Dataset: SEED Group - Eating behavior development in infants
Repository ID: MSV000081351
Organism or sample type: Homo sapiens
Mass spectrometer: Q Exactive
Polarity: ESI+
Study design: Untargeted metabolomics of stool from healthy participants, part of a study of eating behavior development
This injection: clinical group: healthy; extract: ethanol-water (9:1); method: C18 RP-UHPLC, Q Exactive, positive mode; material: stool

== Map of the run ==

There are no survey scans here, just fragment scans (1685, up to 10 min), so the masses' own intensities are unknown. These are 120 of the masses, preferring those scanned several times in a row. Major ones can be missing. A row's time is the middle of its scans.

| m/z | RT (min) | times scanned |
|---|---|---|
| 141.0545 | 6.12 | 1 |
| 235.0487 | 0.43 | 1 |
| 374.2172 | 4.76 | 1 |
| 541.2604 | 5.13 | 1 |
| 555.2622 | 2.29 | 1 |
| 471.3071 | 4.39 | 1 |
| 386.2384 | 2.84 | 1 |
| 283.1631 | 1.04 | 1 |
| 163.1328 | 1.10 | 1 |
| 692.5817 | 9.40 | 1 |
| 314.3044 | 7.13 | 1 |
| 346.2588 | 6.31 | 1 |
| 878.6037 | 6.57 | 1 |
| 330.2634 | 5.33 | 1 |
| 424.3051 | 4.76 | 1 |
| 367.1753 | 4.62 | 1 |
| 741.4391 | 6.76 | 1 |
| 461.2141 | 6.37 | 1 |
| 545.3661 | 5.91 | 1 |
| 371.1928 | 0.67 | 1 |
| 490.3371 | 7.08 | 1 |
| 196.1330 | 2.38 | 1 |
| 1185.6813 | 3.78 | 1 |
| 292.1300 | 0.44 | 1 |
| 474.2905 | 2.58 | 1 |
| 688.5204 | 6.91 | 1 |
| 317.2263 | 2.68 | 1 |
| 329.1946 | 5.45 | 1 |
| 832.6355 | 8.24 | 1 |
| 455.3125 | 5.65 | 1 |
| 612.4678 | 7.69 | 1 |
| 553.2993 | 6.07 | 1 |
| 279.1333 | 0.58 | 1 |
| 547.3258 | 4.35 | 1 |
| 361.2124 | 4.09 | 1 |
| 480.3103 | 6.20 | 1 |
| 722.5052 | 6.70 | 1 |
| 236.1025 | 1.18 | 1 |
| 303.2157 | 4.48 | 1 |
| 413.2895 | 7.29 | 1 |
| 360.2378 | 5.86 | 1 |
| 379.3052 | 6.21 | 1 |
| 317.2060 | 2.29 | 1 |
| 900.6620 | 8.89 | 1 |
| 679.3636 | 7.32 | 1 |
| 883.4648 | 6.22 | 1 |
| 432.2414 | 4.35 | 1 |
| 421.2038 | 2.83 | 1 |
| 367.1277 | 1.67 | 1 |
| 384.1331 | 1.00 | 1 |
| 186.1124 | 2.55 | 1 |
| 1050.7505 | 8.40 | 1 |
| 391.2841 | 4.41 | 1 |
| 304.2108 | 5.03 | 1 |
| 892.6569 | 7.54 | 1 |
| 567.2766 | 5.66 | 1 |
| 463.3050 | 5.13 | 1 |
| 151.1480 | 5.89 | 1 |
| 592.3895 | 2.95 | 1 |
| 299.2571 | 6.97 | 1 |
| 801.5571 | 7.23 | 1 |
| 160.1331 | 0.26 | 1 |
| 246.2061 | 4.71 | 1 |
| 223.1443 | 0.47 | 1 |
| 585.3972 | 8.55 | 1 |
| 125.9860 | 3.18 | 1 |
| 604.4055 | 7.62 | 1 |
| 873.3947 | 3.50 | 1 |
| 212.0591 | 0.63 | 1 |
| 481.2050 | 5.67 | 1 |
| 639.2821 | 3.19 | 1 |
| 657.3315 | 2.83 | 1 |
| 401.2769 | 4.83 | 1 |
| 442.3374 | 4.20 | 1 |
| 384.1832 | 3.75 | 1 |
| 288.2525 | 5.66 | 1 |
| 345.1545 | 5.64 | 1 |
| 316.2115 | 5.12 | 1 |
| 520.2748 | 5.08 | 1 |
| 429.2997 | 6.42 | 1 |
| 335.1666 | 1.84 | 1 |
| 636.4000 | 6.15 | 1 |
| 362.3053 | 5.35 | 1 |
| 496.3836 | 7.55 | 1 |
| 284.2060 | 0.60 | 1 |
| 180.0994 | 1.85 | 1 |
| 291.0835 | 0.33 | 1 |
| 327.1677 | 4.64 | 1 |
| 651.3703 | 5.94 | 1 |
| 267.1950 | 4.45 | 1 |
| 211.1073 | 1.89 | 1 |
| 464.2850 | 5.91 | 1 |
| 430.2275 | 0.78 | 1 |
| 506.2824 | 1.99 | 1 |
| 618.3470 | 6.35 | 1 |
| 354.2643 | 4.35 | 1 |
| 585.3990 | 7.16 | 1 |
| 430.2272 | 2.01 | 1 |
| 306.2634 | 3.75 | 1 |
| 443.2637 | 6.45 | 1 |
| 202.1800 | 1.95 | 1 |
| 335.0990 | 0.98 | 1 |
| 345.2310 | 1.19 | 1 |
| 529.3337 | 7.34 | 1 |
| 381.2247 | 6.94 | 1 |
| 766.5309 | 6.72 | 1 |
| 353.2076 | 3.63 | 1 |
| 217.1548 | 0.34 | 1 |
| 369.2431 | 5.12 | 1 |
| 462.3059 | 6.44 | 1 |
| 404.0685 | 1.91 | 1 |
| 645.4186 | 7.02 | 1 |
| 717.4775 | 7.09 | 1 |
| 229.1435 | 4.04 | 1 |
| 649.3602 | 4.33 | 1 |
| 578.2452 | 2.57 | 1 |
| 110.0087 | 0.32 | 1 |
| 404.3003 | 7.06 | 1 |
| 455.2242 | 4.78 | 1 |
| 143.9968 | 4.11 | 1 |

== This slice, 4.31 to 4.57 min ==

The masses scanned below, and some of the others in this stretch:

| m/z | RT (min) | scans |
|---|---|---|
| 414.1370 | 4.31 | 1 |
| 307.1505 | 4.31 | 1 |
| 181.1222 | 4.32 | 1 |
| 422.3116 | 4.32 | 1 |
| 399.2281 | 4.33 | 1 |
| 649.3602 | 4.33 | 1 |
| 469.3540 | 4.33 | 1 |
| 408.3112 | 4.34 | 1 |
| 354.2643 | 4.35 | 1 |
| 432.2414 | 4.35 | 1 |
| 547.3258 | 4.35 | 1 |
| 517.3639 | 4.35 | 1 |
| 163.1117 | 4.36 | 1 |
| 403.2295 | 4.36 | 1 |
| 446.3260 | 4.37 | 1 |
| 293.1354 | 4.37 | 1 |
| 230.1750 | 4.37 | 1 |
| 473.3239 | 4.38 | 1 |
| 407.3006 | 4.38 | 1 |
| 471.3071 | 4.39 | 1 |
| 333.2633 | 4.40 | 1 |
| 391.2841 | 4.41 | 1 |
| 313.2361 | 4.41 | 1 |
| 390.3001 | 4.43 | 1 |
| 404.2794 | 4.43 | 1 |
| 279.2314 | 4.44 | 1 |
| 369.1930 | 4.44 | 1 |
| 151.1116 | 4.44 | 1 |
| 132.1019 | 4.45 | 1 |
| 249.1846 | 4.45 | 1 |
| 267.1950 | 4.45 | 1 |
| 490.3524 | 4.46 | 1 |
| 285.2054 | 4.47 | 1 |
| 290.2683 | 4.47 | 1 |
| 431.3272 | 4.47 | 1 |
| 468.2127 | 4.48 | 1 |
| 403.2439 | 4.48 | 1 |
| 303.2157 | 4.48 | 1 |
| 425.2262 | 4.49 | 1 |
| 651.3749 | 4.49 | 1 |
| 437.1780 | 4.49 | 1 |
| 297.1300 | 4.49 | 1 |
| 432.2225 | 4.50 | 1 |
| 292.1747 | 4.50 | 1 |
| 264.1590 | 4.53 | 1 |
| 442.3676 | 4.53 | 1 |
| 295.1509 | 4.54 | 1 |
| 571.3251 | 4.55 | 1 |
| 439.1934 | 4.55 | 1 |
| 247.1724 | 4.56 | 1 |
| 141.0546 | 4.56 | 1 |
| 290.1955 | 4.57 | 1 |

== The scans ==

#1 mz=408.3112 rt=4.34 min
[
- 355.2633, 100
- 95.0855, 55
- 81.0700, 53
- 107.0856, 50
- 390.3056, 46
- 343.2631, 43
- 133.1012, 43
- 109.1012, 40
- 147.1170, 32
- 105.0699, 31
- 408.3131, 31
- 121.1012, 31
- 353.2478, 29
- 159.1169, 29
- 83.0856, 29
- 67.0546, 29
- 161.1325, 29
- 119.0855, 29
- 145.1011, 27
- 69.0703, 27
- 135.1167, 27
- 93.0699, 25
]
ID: Composition C24H42NO4+; not identified further. Confidence 1.00. Class: Steroids and steroid derivatives.
Fragment ions:
  67.0546: C5H7+
  69.0703: C5H9+
  81.0700: C6H9+
  83.0856: C6H11+
  93.0699: C7H9+
  95.0855: C7H11+
  105.0699: C8H9+
  107.0856: C8H11+
  109.1012: C8H13+
  119.0855: C9H11+
  121.1012: C9H13+
  133.1012: C10H13+
  135.1167: C10H15+
  145.1011: C11H13+
  147.1170: C11H15+
  159.1169: C12H15+
  161.1325: C12H17+
  343.2631: C23H35O2+
  355.2633: C24H35O2+ (loss of 2 H2O + NH3)
  408.3131: precursor

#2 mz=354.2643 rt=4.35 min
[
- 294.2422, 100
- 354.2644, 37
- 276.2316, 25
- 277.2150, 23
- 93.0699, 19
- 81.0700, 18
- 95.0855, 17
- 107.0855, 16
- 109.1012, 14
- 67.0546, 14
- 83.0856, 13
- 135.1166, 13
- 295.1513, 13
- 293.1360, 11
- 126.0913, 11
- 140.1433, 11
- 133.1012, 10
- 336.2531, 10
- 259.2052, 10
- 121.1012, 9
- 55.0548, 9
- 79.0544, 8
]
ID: Composition C20H36NO4+; not identified further. Confidence 1.00.
Fragment ions:
  55.0548: C4H7+
  67.0546: C5H7+
  79.0544: C6H7+
  81.0700: C6H9+
  83.0856: C6H11+
  93.0699: C7H9+
  95.0855: C7H11+
  107.0855: C8H11+
  109.1012: C8H13+
  121.1012: C9H13+
  126.0913: C7H12NO+
  133.1012: C10H13+
  135.1166: C10H15+
  140.1433: C9H18N+
  259.2052: C18H27O+
  276.2316: C18H30NO+ (loss of C2H6O3)
  277.2150: C18H29O2+ (loss of C2H7NO2)
  294.2422: C18H32NO2+ (loss of C2H4O2)
  336.2531: C20H34NO3+ (loss of H2O)
  354.2644: precursor

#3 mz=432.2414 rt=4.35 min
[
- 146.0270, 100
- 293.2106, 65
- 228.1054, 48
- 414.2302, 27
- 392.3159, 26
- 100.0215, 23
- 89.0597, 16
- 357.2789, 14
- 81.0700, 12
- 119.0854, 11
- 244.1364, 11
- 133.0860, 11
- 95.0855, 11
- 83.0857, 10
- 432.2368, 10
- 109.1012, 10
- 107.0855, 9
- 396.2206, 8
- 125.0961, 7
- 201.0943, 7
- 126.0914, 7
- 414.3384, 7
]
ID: C21H38NO6S+; most likely C21H37NO6S as [M+H]+. No structure assigned. Confidence 0.90.
Fragment ions:
  81.0700: C6H9+
  83.0857: C6H11+
  95.0855: C7H11+
  100.0215: C4H6NS+
  107.0855: C8H11+
  109.1012: C8H13+
  119.0854: C9H11+
  125.0961: C8H13O+
  126.0914: C7H12NO+
  146.0270: C5H8NO2S+
  201.0943: C10H17O2S+
  228.1054: C11H18NO2S+
  244.1364: C12H22NO2S+
  293.2106: C18H29O3+
  396.2206: C21H34NO4S+ (loss of 2 H2O)
  414.2302: C21H36NO5S+ (loss of H2O)
  432.2368: precursor

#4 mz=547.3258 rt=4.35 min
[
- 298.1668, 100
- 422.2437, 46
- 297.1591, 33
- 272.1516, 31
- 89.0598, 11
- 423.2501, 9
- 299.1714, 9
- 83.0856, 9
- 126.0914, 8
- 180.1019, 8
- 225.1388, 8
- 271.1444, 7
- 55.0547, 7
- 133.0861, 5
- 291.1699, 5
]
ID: Small ions: 133.0861 C6H13O3+, 126.0914 C7H12NO+, 89.0598 C4H9O2+, 83.0856 C6H11+, 55.0547 C4H7+.

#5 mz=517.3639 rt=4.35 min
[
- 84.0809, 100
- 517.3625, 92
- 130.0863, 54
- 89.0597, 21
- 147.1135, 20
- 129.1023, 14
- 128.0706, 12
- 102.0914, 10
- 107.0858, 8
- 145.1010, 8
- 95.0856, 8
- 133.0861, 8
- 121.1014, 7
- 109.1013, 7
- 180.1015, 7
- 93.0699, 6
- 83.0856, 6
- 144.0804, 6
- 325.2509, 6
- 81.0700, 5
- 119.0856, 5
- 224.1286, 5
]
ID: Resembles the [M+H-H2O]+ spectrum of Lys-HDCA (CC(CCC(=O)NC(CCCCN)C(=O)O)C1CCC2C3CC(O)C4CC(O)CCC4(C)C3CCC12C, m/z 503.3843); the precursor differs by +O -H2. 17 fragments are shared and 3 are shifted. That gives C30H49N2O5+. Treat the relationship as a lead only.
Fragment ions:
  81.0700: C6H9+
  84.0809: C5H10N+
  93.0699: C7H9+
  95.0856: C7H11+
  107.0858: C8H11+
  109.1013: C8H13+
  119.0856: C9H11+
  121.1014: C9H13+
  129.1023: C6H13N2O+
  130.0863: C6H12NO2+
  145.1010: C11H13+
  147.1135: C6H15N2O2+
  180.1015: C10H14NO2+
  517.3625: precursor

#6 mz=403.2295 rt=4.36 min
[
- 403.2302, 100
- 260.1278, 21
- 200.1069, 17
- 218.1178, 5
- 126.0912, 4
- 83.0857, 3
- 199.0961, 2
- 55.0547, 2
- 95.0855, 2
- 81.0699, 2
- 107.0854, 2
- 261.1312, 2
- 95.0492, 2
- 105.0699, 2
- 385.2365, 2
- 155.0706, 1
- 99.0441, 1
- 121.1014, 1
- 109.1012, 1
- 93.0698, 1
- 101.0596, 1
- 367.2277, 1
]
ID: Small ions: 155.0706 C8H11O3+, 121.1014 C9H13+, 109.1012 C8H13+, 107.0854 C8H11+, 105.0699 C8H9+, 99.0441 C5H7O2+, 95.0855 C7H11+, 95.0492 C6H7O+, 93.0698 C7H9+, 83.0857 C6H11+, 81.0699 C6H9+, 55.0547 C4H7+.

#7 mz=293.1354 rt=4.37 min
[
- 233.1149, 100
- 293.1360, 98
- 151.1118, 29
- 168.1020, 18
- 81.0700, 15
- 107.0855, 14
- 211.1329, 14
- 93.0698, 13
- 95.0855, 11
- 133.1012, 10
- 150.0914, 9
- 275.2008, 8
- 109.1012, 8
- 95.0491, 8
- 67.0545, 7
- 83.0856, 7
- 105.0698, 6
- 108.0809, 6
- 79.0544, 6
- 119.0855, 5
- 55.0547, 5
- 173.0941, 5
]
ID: Best ion formula, uncertain: C14H22NaO5+. Confidence 0.69.
Fragment ions:
  55.0547: C4H7+
  67.0545: C5H7+
  79.0544: C6H7+
  81.0700: C6H9+
  83.0856: C6H11+
  93.0698: C7H9+
  95.0491: C6H7O+
  95.0855: C7H11+
  105.0698: C8H9+
  107.0855: C8H11+
  109.1012: C8H13+
  119.0855: C9H11+
  133.1012: C10H13+
  151.1118: C10H15O+
  173.0941: C10H14NaO+
  211.1329: C12H19O3+ (loss of C2H3NaO2)
  233.1149: C12H18NaO3+ (loss of C2H4O2)
  293.1360: precursor

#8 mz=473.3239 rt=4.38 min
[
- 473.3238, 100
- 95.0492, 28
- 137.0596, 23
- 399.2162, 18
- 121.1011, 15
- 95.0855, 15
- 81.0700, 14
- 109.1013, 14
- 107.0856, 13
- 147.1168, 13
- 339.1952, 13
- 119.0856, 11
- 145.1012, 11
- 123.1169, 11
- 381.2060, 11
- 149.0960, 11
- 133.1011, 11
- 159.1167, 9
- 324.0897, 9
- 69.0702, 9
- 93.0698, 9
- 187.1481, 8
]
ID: Best ion formula, uncertain: C29H45O5+. Confidence 0.59.
Fragment ions:
  69.0702: C5H9+
  81.0700: C6H9+
  93.0698: C7H9+
  95.0492: C6H7O+
  95.0855: C7H11+
  107.0856: C8H11+
  109.1013: C8H13+
  119.0856: C9H11+
  121.1011: C9H13+
  123.1169: C9H15+
  133.1011: C10H13+
  137.0596: C8H9O2+
  145.1012: C11H13+
  147.1168: C11H15+
  149.0960: C10H13O+
  159.1167: C12H15+
  187.1481: C14H19+
  473.3238: precursor

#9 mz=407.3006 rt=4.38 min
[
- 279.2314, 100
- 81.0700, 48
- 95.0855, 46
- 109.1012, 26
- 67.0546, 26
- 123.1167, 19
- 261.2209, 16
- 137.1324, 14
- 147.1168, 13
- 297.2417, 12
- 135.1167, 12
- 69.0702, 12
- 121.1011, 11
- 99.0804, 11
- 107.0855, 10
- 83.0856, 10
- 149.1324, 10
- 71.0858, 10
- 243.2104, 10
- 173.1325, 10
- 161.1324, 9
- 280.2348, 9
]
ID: C21H43O7+; most likely C21H42O7 as [M+H]+. No structure assigned. Confidence 0.76.
Fragment ions:
  67.0546: C5H7+
  69.0702: C5H9+
  71.0858: C5H11+
  81.0700: C6H9+
  83.0856: C6H11+
  95.0855: C7H11+
  99.0804: C6H11O+
  107.0855: C8H11+
  109.1012: C8H13+
  121.1011: C9H13+
  123.1167: C9H15+
  135.1167: C10H15+
  137.1324: C10H17+
  147.1168: C11H15+
  149.1324: C11H17+
  161.1324: C12H17+
  173.1325: C13H17+
  243.2104: C18H27+
  261.2209: C18H29O+
  279.2314: C18H31O2+
  297.2417: C18H33O3+

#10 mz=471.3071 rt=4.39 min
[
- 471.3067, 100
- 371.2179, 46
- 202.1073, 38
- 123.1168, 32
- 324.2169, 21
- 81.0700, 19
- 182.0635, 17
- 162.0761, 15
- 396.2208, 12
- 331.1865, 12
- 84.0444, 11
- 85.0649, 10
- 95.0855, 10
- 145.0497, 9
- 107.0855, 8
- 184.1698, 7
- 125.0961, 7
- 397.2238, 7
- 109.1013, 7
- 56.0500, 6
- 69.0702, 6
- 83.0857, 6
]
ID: Best ion formula, uncertain: C24H43N2O7+. Confidence 0.78.
Fragment ions:
  56.0500: C3H6N+
  69.0702: C5H9+
  81.0700: C6H9+
  83.0857: C6H11+
  84.0444: C4H6NO+
  85.0649: C5H9O+
  95.0855: C7H11+
  107.0855: C8H11+
  109.1013: C8H13+
  123.1168: C9H15+
  125.0961: C8H13O+
  145.0497: C6H9O4+
  162.0761: C6H12NO4+
  184.1698: C11H22NO+
  202.1073: C9H16NO4+
  324.2169: C18H30NO4+
  331.1865: C15H27N2O6+
  371.2179: C18H31N2O6+
  397.2238: C21H33O7+ (loss of C3H10N2)
  471.3067: precursor

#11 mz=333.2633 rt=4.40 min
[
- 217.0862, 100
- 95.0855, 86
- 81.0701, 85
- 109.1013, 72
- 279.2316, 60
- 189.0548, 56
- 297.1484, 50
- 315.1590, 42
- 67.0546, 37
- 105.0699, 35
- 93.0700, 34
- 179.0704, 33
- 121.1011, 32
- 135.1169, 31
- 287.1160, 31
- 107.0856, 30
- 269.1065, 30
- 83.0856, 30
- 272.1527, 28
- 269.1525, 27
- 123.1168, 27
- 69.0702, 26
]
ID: C18H37O5+; most likely C18H36O5 as [M+H]+. No structure assigned. Confidence 0.72.
Chance of each structure for C18H36O5 [M+H]+:
  0.20 Isophloionolic acid, O=C(O)CCCCCCCC(O)C(O)CCCCCCCCO
  0.04 10,13,16-trihydroxyoctadecanoic acid, CCC(O)CCC(O)CCC(O)CCCCCCCCC(=O)O
  0.03 5,8,12-trihydroxyoctadecanoic acid, CCCCCCC(O)CCCC(O)CCC(O)CCCC(=O)O
  0.73 none of these
Fragment ions:
  67.0546: C5H7+
  69.0702: C5H9+
  81.0701: C6H9+
  83.0856: C6H11+
  93.0700: C7H9+
  95.0855: C7H11+
  105.0699: C8H9+
  107.0856: C8H11+
  109.1013: C8H13+
  121.1011: C9H13+
  123.1168: C9H15+
  135.1169: C10H15+
  279.2316: C18H31O2+ (loss of 3 H2O)

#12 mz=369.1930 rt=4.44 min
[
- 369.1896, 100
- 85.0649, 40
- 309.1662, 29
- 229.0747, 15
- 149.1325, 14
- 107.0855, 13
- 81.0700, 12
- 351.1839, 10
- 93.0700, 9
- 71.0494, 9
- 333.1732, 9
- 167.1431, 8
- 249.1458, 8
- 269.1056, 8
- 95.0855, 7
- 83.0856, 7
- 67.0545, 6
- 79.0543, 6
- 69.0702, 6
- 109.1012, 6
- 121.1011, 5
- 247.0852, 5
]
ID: Neutral losses: H2O to 351.1839, 2 H2O to 333.1732. Small ions: 149.1325 C11H17+, 121.1011 C9H13+, 109.1012 C8H13+, 107.0855 C8H11+, 95.0855 C7H11+, 93.0700 C7H9+, 85.0649 C5H9O+, 83.0856 C6H11+, 81.0700 C6H9+, 79.0543 C6H7+, 71.0494 C4H7O+, 69.0702 C5H9+, 67.0545 C5H7+.

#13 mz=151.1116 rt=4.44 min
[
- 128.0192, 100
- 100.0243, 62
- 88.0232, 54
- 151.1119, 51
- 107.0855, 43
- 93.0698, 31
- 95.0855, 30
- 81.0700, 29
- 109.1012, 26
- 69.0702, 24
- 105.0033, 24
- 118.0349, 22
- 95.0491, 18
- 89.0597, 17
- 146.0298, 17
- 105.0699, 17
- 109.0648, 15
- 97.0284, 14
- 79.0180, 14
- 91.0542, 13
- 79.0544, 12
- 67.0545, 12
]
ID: Composition C10H15O+; not identified further.

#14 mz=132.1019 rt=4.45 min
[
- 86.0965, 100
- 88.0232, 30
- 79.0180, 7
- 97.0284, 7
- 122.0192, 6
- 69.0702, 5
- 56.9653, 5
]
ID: [M+H]+ of C6H13NO2; a weak lead is Leucine, CC(C)CC(N)C(=O)O or something close to it. Confidence 0.50.
Fragment ions:
  69.0702: C5H9+ (loss of CH5NO2)
  86.0965: C5H12N+ (loss of CH2O2)

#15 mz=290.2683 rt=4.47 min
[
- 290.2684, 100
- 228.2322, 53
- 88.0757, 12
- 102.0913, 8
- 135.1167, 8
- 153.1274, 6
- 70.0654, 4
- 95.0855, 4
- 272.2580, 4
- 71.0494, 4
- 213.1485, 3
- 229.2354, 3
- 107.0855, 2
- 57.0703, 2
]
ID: Likely 2-[decyl-[2-(2-hydroxyethoxy)ethyl]amino]ethanol, CCCCCCCCCCN(CCO)CCOCCO or a close isomer (C16H35NO3, [M+H]+). Confidence 0.73. Class: Organonitrogen compounds.
Fragment ions:
  57.0703: C4H9+
  70.0654: C4H8N+
  71.0494: C4H7O+
  88.0757: C4H10NO+
  95.0855: C7H11+
  102.0913: C5H12NO+
  107.0855: C8H11+
  135.1167: C10H15+
  153.1274: C10H17O+
  228.2322: C14H30NO+ (loss of C2H6O2)
  272.2580: C16H34NO2+ (loss of H2O)
  290.2684: precursor

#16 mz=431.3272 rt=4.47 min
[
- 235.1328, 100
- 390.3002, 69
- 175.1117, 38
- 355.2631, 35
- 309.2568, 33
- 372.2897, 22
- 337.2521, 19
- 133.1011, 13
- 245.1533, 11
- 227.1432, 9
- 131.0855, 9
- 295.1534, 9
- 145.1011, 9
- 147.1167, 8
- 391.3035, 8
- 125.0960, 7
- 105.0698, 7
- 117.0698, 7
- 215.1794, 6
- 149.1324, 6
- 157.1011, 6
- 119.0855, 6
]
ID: Small ions: 157.1011 C12H13+, 149.1324 C11H17+, 147.1167 C11H15+, 145.1011 C11H13+, 133.1011 C10H13+, 131.0855 C10H11+, 119.0855 C9H11+, 117.0698 C9H9+, 105.0698 C8H9+. Candidate ion formulas, none certain: C26H43N2O3+ 0.43.

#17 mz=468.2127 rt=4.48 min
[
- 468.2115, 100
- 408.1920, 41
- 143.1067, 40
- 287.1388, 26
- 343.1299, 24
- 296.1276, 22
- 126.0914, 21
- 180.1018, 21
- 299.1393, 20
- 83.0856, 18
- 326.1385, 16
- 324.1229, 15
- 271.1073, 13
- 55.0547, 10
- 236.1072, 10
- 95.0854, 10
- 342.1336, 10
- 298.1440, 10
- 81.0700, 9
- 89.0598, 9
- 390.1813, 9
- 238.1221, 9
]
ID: Best ion formula, uncertain: C25H30N3O6+. Confidence 0.82.
Fragment ions:
  55.0547: C4H7+
  81.0700: C6H9+
  83.0856: C6H11+
  95.0854: C7H11+
  126.0914: C7H12NO+
  143.1067: C8H15O2+
  180.1018: C10H14NO2+
  236.1072: C16H14NO+
  238.1221: C16H16NO+
  271.1073: C15H15N2O3+
  287.1388: C16H19N2O3+
  296.1276: C18H18NO3+
  298.1440: C18H20NO3+
  299.1393: C17H19N2O3+
  324.1229: C19H18NO4+
  326.1385: C19H20NO4+
  342.1336: C19H20NO5+
  343.1299: C18H19N2O5+
  390.1813: C23H24N3O3+ (loss of C2H6O3)
  408.1920: C23H26N3O4+ (loss of C2H4O2)
  468.2115: precursor

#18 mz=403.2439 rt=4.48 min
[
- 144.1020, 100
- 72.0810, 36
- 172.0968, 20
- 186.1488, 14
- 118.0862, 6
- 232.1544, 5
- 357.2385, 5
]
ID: Best ion formula, uncertain: C19H35N2O7+. Confidence 0.60.
Fragment ions:
  72.0810: C4H10N+
  118.0862: C5H12NO2+
  144.1020: C7H14NO2+
  172.0968: C8H14NO3+
  186.1488: C10H20NO2+
  232.1544: C11H22NO4+
  357.2385: C18H33N2O5+ (loss of CH2O2)

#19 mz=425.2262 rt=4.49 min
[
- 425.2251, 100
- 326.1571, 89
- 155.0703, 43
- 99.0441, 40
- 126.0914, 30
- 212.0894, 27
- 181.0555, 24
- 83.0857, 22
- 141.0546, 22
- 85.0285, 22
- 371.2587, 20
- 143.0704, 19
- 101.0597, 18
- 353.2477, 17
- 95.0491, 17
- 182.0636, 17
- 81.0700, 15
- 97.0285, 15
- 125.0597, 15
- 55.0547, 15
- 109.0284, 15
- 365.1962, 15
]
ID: C19H34N2NaO7+; most likely C19H34N2O7 as [M+Na]+. No structure assigned. A better scan would help confirm this. Confidence 0.71.
Fragment ions:
  55.0547: C4H7+
  81.0700: C6H9+
  83.0857: C6H11+
  85.0285: C4H5O2+
  95.0491: C6H7O+
  97.0285: C5H5O2+
  99.0441: C5H7O2+
  101.0597: C5H9O2+
  109.0284: C6H5O2+
  125.0597: C7H9O2+
  126.0914: C7H12NO+
  141.0546: C7H9O3+
  143.0704: C7H11O3+
  155.0703: C8H11O3+
  212.0894: C8H15NNaO4+
  326.1571: C14H25NNaO6+ (loss of C5H9NO)
  425.2251: precursor

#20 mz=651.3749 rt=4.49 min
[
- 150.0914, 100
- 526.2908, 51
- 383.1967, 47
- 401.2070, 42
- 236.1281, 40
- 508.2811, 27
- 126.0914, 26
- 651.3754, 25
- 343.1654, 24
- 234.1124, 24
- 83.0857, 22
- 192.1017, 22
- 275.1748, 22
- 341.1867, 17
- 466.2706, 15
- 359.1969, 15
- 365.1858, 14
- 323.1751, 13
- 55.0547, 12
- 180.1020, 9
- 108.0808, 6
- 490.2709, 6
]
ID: Best ion formula, uncertain: C33H56NaO11+. A better scan would help confirm this. Much of the strong signal is not assigned to this ion.

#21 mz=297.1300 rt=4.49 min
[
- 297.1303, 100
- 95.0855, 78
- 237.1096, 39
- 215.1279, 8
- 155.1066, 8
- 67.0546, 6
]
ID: C13H22NaO6+; most likely C13H22O6 as [M+Na]+. No structure assigned. Confidence 0.87.
Chance of each structure for C13H22O6 [M+Na]+:
  0.05 (3,5-diacetyloxy-2,4-dimethylpentyl) acetate, CC(=O)OCC(C)C(OC(C)=O)C(C)COC(C)=O
  0.05 2,2-bis(acetyloxymethyl)pentyl acetate, CCCC(COC(C)=O)(COC(C)=O)COC(C)=O
  0.04 4,7-diacetyloxyheptyl acetate, CC(=O)OCCCC(CCCOC(C)=O)OC(C)=O
  0.86 none of these
Fragment ions:
  67.0546: C5H7+
  95.0855: C7H11+
  155.1066: C9H15O2+
  215.1279: C11H19O4+ (loss of C2H3NaO2)
  237.1096: C11H18NaO4+ (loss of C2H4O2)
  297.1303: precursor

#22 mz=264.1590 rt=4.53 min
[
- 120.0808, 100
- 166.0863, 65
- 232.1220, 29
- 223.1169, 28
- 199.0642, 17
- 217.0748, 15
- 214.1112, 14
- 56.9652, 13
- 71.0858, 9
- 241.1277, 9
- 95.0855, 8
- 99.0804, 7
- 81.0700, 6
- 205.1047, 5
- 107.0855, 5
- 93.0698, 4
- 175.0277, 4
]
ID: C15H22NO3+; most likely C15H21NO3 as [M+H]+. No structure assigned. Confidence 0.95. Class: Carboxylic acids and derivatives.
Chance of each structure for C15H21NO3 [M+H]+:
  0.20 2-(4-methylpentanoylamino)-3-phenylpropanoic acid, CC(C)CCC(=O)NC(Cc1ccccc1)C(=O)O
  0.18 Phe-C6:0, CCCCCC(=O)NC(Cc1ccccc1)C(=O)O
  0.62 none of these
Fragment ions:
  71.0858: C5H11+
  81.0700: C6H9+
  93.0698: C7H9+
  95.0855: C7H11+
  99.0804: C6H11O+
  107.0855: C8H11+
  120.0808: C8H10N+
  166.0863: C9H12NO2+ (loss of C6H10O)

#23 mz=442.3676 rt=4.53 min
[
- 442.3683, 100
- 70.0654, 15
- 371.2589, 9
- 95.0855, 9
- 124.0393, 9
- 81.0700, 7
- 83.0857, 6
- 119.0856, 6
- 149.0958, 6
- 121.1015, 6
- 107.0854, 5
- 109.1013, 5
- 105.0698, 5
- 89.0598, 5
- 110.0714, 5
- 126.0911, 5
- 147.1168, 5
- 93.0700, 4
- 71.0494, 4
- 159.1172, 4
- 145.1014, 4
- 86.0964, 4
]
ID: Small ions: 159.1172 C12H15+, 147.1168 C11H15+, 145.1014 C11H13+, 121.1015 C9H13+, 119.0856 C9H11+, 109.1013 C8H13+, 107.0854 C8H11+, 105.0698 C8H9+, 95.0855 C7H11+, 93.0700 C7H9+, 89.0598 C4H9O2+, 86.0964 C5H12N+, 83.0857 C6H11+, 81.0700 C6H9+, 71.0494 C4H7O+, 70.0654 C4H8N+. Commonly read as 89.0598 (polyethylene glycol unit), 86.0964 (leucine or isoleucine immonium), 70.0654 (proline immonium), though other structures fit.

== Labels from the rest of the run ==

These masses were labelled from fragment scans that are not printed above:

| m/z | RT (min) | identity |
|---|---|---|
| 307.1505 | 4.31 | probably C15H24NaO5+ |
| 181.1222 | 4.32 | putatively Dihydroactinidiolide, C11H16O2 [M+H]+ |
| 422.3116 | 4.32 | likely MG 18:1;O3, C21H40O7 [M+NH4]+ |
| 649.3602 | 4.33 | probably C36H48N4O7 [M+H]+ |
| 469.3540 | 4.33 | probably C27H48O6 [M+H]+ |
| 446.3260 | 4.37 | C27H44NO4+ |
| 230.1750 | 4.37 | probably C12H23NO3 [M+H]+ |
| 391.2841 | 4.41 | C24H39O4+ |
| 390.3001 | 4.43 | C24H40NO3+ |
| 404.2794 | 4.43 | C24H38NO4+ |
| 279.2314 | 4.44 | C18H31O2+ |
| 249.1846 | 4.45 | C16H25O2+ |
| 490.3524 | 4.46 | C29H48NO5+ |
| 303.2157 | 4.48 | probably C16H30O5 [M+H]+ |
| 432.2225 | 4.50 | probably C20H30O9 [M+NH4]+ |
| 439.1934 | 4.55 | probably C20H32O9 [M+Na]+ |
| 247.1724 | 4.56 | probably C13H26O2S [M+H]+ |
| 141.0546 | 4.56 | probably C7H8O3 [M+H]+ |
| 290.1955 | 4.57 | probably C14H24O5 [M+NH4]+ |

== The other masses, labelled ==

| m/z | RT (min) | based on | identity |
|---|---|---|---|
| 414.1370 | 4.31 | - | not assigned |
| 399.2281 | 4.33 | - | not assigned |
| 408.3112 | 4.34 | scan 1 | C24H42NO4+ |
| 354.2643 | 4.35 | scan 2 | C20H36NO4+ |
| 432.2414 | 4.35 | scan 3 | probably C21H37NO6S [M+H]+ |
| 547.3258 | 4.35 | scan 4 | not assigned |
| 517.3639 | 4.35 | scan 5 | C30H49N2O5+ |
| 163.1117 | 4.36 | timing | probably [M+H-H2O]+ of the molecule that gives 181.1222 (putatively Dihydroactinidiolide) |
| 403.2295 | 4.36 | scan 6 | not assigned |
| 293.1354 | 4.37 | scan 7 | tentatively C14H22NaO5+ |
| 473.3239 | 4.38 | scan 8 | tentatively C29H45O5+ |
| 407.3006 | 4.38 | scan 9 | probably C21H42O7 [M+H]+ |
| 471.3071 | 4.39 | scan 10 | tentatively C24H43N2O7+ |
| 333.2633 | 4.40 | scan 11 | probably C18H36O5 [M+H]+ |
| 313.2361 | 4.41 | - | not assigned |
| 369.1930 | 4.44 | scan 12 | not assigned |
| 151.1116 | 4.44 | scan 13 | probably C10H15O+ |
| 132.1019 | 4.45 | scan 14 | tentatively Leucine or an isomer, C6H13NO2 [M+H]+ |
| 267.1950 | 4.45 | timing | probably [M+H-2H2O]+ of the molecule that gives 303.2157 (C16H30O5) |
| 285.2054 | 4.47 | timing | probably [M+H-H2O]+ of the molecule that gives 303.2157 (C16H30O5) |
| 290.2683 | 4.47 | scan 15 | likely 2-[decyl-[2-(2-hydroxyethoxy)ethyl]amino]ethanol or an isomer, C16H35NO3 [M+H]+, usually a lab contaminant |
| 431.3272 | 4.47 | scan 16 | not assigned |
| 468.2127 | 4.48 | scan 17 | tentatively C25H30N3O6+ |
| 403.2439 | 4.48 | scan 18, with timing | probably [M+H]+ of the molecule that gives 425.2262 (C19H34N2O7) |
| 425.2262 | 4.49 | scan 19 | probably C19H34N2O7 [M+Na]+ |
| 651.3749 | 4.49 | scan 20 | tentatively C33H56NaO11+ (the spectrum may be mixed) |
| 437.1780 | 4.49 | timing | probably [M+Na]+ of the molecule that gives 432.2225 (C20H30O9) |
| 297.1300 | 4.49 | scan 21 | probably C13H22O6 [M+Na]+ |
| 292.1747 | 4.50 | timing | probably [M+NH4]+ of the molecule that gives 297.1300 (C13H22O6) |
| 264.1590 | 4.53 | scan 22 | probably C15H21NO3 [M+H]+ |
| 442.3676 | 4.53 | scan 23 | not assigned |
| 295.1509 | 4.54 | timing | probably [M+Na]+ of the molecule that gives 290.1955 (C14H24O5) |
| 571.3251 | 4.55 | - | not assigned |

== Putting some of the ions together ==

- At 4.32 min, 2 masses probably come from one molecule, putatively Dihydroactinidiolide (C11H16O2): 181.1222 [M+H]+ and 163.1117 [M+H-H2O]+.
- At 4.48 min, 3 masses probably come from one molecule, C16H30O5: 303.2157 [M+H]+, 285.2054 [M+H-H2O]+ and 267.1950 [M+H-2H2O]+.
- At 4.49 min, 2 masses probably come from one molecule, C19H34N2O7: 425.2262 [M+Na]+ and 403.2439 [M+H]+.
- At 4.49 min, 2 masses probably come from one molecule, C13H22O6: 297.1300 [M+Na]+ and 292.1747 [M+NH4]+.
- At 4.50 min, 2 masses probably come from one molecule, C20H30O9: 432.2225 [M+NH4]+ and 437.1780 [M+Na]+.
- At 4.57 min, 2 masses probably come from one molecule, C14H24O5: 290.1955 [M+NH4]+ and 295.1509 [M+Na]+.